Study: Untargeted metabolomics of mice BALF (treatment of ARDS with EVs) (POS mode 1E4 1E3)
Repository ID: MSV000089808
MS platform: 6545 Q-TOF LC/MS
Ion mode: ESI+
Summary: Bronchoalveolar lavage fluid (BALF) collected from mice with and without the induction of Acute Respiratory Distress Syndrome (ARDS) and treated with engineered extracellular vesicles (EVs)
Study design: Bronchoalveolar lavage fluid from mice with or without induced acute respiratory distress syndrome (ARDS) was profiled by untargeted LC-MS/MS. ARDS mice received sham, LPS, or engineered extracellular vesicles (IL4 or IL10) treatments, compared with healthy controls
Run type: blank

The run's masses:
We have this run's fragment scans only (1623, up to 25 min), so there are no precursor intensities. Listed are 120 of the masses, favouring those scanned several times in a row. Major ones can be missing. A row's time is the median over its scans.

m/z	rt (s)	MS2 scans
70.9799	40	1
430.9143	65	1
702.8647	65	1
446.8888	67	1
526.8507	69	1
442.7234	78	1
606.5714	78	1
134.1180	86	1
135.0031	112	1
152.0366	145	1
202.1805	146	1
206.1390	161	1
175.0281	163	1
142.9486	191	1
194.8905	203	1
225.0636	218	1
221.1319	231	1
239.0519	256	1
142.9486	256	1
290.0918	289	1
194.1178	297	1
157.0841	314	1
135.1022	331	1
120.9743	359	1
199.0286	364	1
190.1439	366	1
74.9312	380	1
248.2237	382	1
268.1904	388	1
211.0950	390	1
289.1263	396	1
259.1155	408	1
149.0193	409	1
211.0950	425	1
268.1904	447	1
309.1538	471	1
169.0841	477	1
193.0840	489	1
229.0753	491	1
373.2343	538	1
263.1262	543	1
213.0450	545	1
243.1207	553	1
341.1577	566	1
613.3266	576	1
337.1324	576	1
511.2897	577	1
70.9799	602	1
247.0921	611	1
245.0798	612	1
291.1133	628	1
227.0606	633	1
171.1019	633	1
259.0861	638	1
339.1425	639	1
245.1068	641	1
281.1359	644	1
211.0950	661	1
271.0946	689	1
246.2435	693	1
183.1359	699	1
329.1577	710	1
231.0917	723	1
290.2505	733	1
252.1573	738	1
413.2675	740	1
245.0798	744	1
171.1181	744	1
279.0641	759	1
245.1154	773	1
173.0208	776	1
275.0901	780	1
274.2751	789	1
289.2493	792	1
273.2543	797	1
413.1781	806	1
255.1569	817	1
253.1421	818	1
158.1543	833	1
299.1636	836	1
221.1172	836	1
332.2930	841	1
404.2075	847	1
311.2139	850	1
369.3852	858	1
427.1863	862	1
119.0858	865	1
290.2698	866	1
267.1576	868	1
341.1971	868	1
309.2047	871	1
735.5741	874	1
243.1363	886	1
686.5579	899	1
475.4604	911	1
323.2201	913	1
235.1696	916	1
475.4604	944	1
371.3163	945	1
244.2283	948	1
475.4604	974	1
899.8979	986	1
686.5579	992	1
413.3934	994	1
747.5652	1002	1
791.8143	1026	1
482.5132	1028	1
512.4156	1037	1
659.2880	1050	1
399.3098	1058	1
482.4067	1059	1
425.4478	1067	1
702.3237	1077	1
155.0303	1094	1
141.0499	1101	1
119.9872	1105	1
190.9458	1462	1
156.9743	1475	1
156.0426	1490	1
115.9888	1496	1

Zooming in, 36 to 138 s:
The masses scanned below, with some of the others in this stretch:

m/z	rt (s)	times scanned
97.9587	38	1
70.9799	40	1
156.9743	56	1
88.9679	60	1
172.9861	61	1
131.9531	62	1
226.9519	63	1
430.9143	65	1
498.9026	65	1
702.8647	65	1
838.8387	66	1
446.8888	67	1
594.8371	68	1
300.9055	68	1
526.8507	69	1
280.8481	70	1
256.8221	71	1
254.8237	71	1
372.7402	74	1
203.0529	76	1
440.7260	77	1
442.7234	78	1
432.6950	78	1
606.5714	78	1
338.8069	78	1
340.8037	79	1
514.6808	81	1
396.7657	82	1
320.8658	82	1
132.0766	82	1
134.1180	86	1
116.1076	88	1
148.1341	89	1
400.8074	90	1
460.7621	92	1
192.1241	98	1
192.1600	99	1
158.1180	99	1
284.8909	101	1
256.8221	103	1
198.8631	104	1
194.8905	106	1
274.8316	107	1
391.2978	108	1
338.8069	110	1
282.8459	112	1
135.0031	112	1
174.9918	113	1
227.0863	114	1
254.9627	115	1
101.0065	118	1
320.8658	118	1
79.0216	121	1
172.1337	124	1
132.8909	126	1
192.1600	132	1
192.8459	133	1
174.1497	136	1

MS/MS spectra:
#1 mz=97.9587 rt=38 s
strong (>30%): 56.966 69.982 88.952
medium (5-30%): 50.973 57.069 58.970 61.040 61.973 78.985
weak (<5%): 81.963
Likely inorganic or metal-containing ion.

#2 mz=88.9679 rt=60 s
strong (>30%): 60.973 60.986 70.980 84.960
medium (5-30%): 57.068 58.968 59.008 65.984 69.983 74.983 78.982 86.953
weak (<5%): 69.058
Likely inorganic or metal-containing ion.

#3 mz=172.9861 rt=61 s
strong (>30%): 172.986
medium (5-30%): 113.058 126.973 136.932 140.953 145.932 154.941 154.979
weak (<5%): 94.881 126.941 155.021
Likely inorganic or metal-containing ion. A better scan would help confirm this.

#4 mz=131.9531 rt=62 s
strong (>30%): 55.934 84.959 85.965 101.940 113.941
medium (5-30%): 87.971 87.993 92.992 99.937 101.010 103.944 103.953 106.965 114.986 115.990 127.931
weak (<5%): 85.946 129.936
Likely inorganic or metal-containing ion.

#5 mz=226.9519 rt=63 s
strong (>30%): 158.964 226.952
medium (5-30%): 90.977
Likely salt cluster ion.

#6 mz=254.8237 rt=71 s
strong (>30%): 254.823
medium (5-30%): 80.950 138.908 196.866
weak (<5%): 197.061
Reads as salt cluster ion (Cl4Na5+).

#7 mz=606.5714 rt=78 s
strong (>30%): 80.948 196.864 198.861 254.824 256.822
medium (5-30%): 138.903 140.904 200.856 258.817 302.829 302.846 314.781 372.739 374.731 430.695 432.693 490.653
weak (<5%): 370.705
Likely inorganic or metal-containing ion.

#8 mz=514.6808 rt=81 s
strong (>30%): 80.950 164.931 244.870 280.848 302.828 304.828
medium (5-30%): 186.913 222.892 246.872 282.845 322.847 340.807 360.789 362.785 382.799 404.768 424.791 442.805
Likely inorganic or metal-containing ion.

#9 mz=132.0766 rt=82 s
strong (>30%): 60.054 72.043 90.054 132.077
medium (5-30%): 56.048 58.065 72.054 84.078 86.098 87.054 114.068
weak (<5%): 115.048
C4H10N3O2+; most likely C4H9N3O2 as [M+H]+. No structure assigned.
Peaks: m/z 56.048 C3H6N+; m/z 58.065 C3H8N+; m/z 72.043 C3H6NO+; m/z 87.054 C3H7N2O+; m/z 90.054 C3H8NO2+; m/z 114.068 C4H8N3O+; m/z 132.077 C4H10N3O2+ (precursor)
Ranked candidates for C4H9N3O2 [M+H]+: 3-Guanidinopropionic acid, NC(N)=NCCC(=O)O 0.17; 3-(hydrazinylmethylideneamino)propanoic acid, NN=CNCCC(=O)O 0.07; none of these 0.76

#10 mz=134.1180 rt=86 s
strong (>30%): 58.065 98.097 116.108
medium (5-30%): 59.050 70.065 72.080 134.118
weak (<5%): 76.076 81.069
C6H16NO2+; most likely C6H15NO2 as [M+H]+. No structure assigned.
Peaks: m/z 58.065 C3H8N+; m/z 59.050 C3H7O+; m/z 70.065 C4H8N+; m/z 72.080 C4H10N+; m/z 98.097 C6H12N+; m/z 116.108 C6H14NO+; m/z 134.118 C6H16NO2+ (precursor)
Ranked candidates for C6H15NO2 [M+H]+: 1-(1-hydroxypropan-2-ylamino)propan-2-ol, CC(O)CNC(C)CO 0.07; 2-(3-hydroxypropylamino)propan-1-ol, CC(CO)NCCCO 0.05; Diisopropanolamine, CC(O)CNCC(C)O 0.05; none of these 0.83

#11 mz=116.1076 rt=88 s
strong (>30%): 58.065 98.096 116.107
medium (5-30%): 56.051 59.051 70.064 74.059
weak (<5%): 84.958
Elutes with scan 10, and the two masses fit one molecule, C6H15NO2, as [M+H]+ there and [M+H-H2O]+ here. The ion is then C6H14NO+.
Peaks: m/z 58.065 C3H8N+; m/z 70.064 C4H8N+; m/z 74.059 C3H8NO+; m/z 98.096 C6H12N+; m/z 116.107 C6H14NO+ (precursor)

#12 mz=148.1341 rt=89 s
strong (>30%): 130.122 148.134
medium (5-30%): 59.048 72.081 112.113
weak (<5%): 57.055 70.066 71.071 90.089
Tentatively 1-[2-hydroxypropyl(methyl)amino]propan-2-ol, CC(O)CN(C)CC(C)O (C7H17NO2, [M+H]+).
Peaks: m/z 59.048 C3H7O+; m/z 72.081 C4H10N+; m/z 112.113 C7H14N+; m/z 130.122 C7H16NO+; m/z 148.134 C7H18NO2+ (precursor)
Ranked candidates for C7H17NO2 [M+H]+: 1-[2-hydroxypropyl(methyl)amino]propan-2-ol, CC(O)CN(C)CC(C)O 0.56; none of these 0.44

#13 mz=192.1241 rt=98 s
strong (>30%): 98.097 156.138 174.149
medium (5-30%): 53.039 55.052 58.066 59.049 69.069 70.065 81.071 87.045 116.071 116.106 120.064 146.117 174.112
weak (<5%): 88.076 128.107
Losses from the precursor: H2O to 174.112, CH2O2 to 146.117.

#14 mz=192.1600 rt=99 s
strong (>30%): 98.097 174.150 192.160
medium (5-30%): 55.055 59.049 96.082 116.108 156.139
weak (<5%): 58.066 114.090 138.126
Neutral formula C9H21NO3 ([M+H]+); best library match Triisopropanolamine, SMILES CC(O)CN(CC(C)O)CC(C)O.
Peaks: m/z 59.049 C3H7O+; m/z 96.082 C6H10N+; m/z 98.097 C6H12N+; m/z 116.108 C6H14NO+; m/z 138.126 C9H16N+; m/z 156.139 C9H18NO+; m/z 174.150 C9H20NO2+; m/z 192.160 C9H22NO3+ (precursor)

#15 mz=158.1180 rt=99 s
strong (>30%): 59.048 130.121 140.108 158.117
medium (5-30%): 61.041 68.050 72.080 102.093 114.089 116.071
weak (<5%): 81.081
C8H16NO2+; most likely C8H15NO2 as [M+H]+. No structure assigned.
Peaks: m/z 59.048 C3H7O+; m/z 68.050 C4H6N+; m/z 72.080 C4H10N+; m/z 116.071 C5H10NO2+; m/z 140.108 C8H14NO+; m/z 158.117 C8H16NO2+ (precursor)
Ranked candidates for C8H15NO2 [M+H]+: N-ethyl-N-(2-hydroxyethyl)-2-methylprop-2-enamide, C=C(C)C(=O)N(CC)CCO 0.14; 2,2,5,6-tetramethylmorpholin-3-one, CC1NC(=O)C(C)(C)OC1C 0.06; none of these 0.80

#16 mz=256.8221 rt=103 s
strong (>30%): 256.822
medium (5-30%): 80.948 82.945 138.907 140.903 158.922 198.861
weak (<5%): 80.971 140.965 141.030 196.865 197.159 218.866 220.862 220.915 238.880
Likely inorganic or metal-containing ion.

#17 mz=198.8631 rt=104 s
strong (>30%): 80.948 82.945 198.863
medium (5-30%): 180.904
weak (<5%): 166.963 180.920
Likely inorganic or metal-containing ion. A better scan would help confirm this.

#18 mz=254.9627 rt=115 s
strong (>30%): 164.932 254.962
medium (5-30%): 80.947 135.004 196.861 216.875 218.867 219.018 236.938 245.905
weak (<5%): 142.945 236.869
Likely inorganic or metal-containing ion.

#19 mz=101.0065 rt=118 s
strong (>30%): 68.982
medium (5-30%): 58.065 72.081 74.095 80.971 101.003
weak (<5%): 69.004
Unknown.

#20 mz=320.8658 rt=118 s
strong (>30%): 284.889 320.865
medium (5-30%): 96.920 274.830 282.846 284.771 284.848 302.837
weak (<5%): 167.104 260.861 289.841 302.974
Likely inorganic or metal-containing ion.

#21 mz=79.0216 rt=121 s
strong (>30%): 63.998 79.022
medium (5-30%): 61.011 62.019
Best structure, with high confidence: Dimethyl sulfoxide, C[S+](C)[O-] (C2H6OS, [M+H]+).
Peaks: m/z 61.011 C2H5S+; m/z 79.022 C2H7OS+ (precursor)
Ranked candidates for C2H6OS [M+H]+: Dimethyl sulfoxide, C[S+](C)[O-] 0.90; none of these 0.10

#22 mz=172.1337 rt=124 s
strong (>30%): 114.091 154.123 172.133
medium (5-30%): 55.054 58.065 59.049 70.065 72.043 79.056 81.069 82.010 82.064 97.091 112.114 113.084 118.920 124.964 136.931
Composition C9H18NO2+; not identified further.
Peaks: m/z 55.054 C4H7+; m/z 58.065 C3H8N+; m/z 59.049 C3H7O+; m/z 70.065 C4H8N+; m/z 79.056 C6H7+; m/z 81.069 C6H9+; m/z 82.064 C5H8N+; m/z 114.091 C6H12NO+; m/z 154.123 C9H16NO+; m/z 172.133 C9H18NO2+ (precursor)

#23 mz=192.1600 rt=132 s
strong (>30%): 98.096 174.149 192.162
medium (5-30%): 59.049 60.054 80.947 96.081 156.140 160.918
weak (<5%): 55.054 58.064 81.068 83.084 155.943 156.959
Tentative: Triisopropanolamine (C9H21NO3, [M+H]+), CC(O)CN(CC(C)O)CC(C)O, or a close isomer.
Peaks: m/z 59.049 C3H7O+; m/z 96.081 C6H10N+; m/z 98.096 C6H12N+; m/z 156.140 C9H18NO+; m/z 174.149 C9H20NO2+; m/z 192.162 C9H22NO3+ (precursor)

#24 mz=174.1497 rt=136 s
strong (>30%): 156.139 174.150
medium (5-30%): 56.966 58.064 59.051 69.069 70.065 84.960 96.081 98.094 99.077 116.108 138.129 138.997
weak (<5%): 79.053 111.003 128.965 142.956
Appears at about the same time as scan 23, and the two masses fit one molecule, C9H21NO3, as [M+H]+ there and [M+H-H2O]+ here. That would make the ion C9H20NO2+.
Peaks: m/z 58.064 C3H8N+; m/z 59.051 C3H7O+; m/z 69.069 C5H9+; m/z 70.065 C4H8N+; m/z 79.053 C6H7+; m/z 96.081 C6H10N+; m/z 116.108 C6H14NO+; m/z 138.129 C9H16N+; m/z 156.139 C9H18NO+; m/z 174.150 C9H20NO2+ (precursor)

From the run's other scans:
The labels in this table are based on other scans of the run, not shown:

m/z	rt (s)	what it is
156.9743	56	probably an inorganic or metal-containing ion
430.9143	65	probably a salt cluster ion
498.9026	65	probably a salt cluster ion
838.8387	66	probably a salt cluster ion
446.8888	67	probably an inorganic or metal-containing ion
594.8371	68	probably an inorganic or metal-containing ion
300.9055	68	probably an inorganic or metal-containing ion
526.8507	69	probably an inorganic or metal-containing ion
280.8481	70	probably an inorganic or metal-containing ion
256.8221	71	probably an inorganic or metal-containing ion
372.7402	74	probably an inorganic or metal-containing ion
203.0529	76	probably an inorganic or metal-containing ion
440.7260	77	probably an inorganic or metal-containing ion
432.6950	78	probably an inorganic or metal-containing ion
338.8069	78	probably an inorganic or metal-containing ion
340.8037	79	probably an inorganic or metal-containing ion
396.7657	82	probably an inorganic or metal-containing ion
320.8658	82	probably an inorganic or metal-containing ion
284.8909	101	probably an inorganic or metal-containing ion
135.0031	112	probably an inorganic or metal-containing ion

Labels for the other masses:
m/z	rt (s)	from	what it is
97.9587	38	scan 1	probably an inorganic or metal-containing ion
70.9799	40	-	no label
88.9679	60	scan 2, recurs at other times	probably an inorganic or metal-containing ion (perhaps background, or a peak's tail)
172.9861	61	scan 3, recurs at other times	probably an inorganic or metal-containing ion (perhaps background, or a peak's tail)
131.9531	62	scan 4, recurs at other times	probably an inorganic or metal-containing ion (perhaps background, or a peak's tail)
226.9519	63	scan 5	probably a salt cluster ion
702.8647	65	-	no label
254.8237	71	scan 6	probably a salt cluster ion
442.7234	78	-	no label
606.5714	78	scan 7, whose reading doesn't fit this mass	no label
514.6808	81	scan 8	probably an inorganic or metal-containing ion
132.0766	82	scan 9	probably C4H9N3O2 [M+H]+
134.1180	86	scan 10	probably C6H15NO2 [M+H]+
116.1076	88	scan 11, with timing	probably [M+H-H2O]+ of the molecule that gives 134.1180 (C6H15NO2)
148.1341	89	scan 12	tentatively 1-[2-hydroxypropyl(methyl)amino]propan-2-ol, C7H17NO2 [M+H]+
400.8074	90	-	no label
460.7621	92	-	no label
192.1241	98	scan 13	no label
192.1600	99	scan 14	putatively Triisopropanolamine, C9H21NO3 [M+H]+, usually a lab contaminant
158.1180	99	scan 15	probably C8H15NO2 [M+H]+
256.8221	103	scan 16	probably an inorganic or metal-containing ion
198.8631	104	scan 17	probably an inorganic or metal-containing ion
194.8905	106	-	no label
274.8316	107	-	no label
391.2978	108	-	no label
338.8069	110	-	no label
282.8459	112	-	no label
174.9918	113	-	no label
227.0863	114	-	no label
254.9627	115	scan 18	probably an inorganic or metal-containing ion
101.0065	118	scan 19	no label
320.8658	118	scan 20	probably an inorganic or metal-containing ion
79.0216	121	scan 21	Dimethyl sulfoxide, C2H6OS [M+H]+, usually a lab contaminant
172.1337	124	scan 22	C9H18NO2+
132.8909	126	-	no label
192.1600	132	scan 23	tentatively Triisopropanolamine or an isomer, C9H21NO3 [M+H]+, usually a lab contaminant
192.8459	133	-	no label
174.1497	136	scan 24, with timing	probably [M+H-H2O]+ of the molecule that gives 192.1600 (tentatively Triisopropanolamine or an isomer), usually a lab contaminant

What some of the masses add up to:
- At 86 s, 2 masses probably come from one molecule, C6H15NO2: 134.1180 [M+H]+ and 116.1076 [M+H-H2O]+.
- At 132 s, 2 masses probably come from one molecule, tentatively Triisopropanolamine or an isomer (C9H21NO3), usually a lab contaminant: 192.1600 [M+H]+ and 174.1497 [M+H-H2O]+.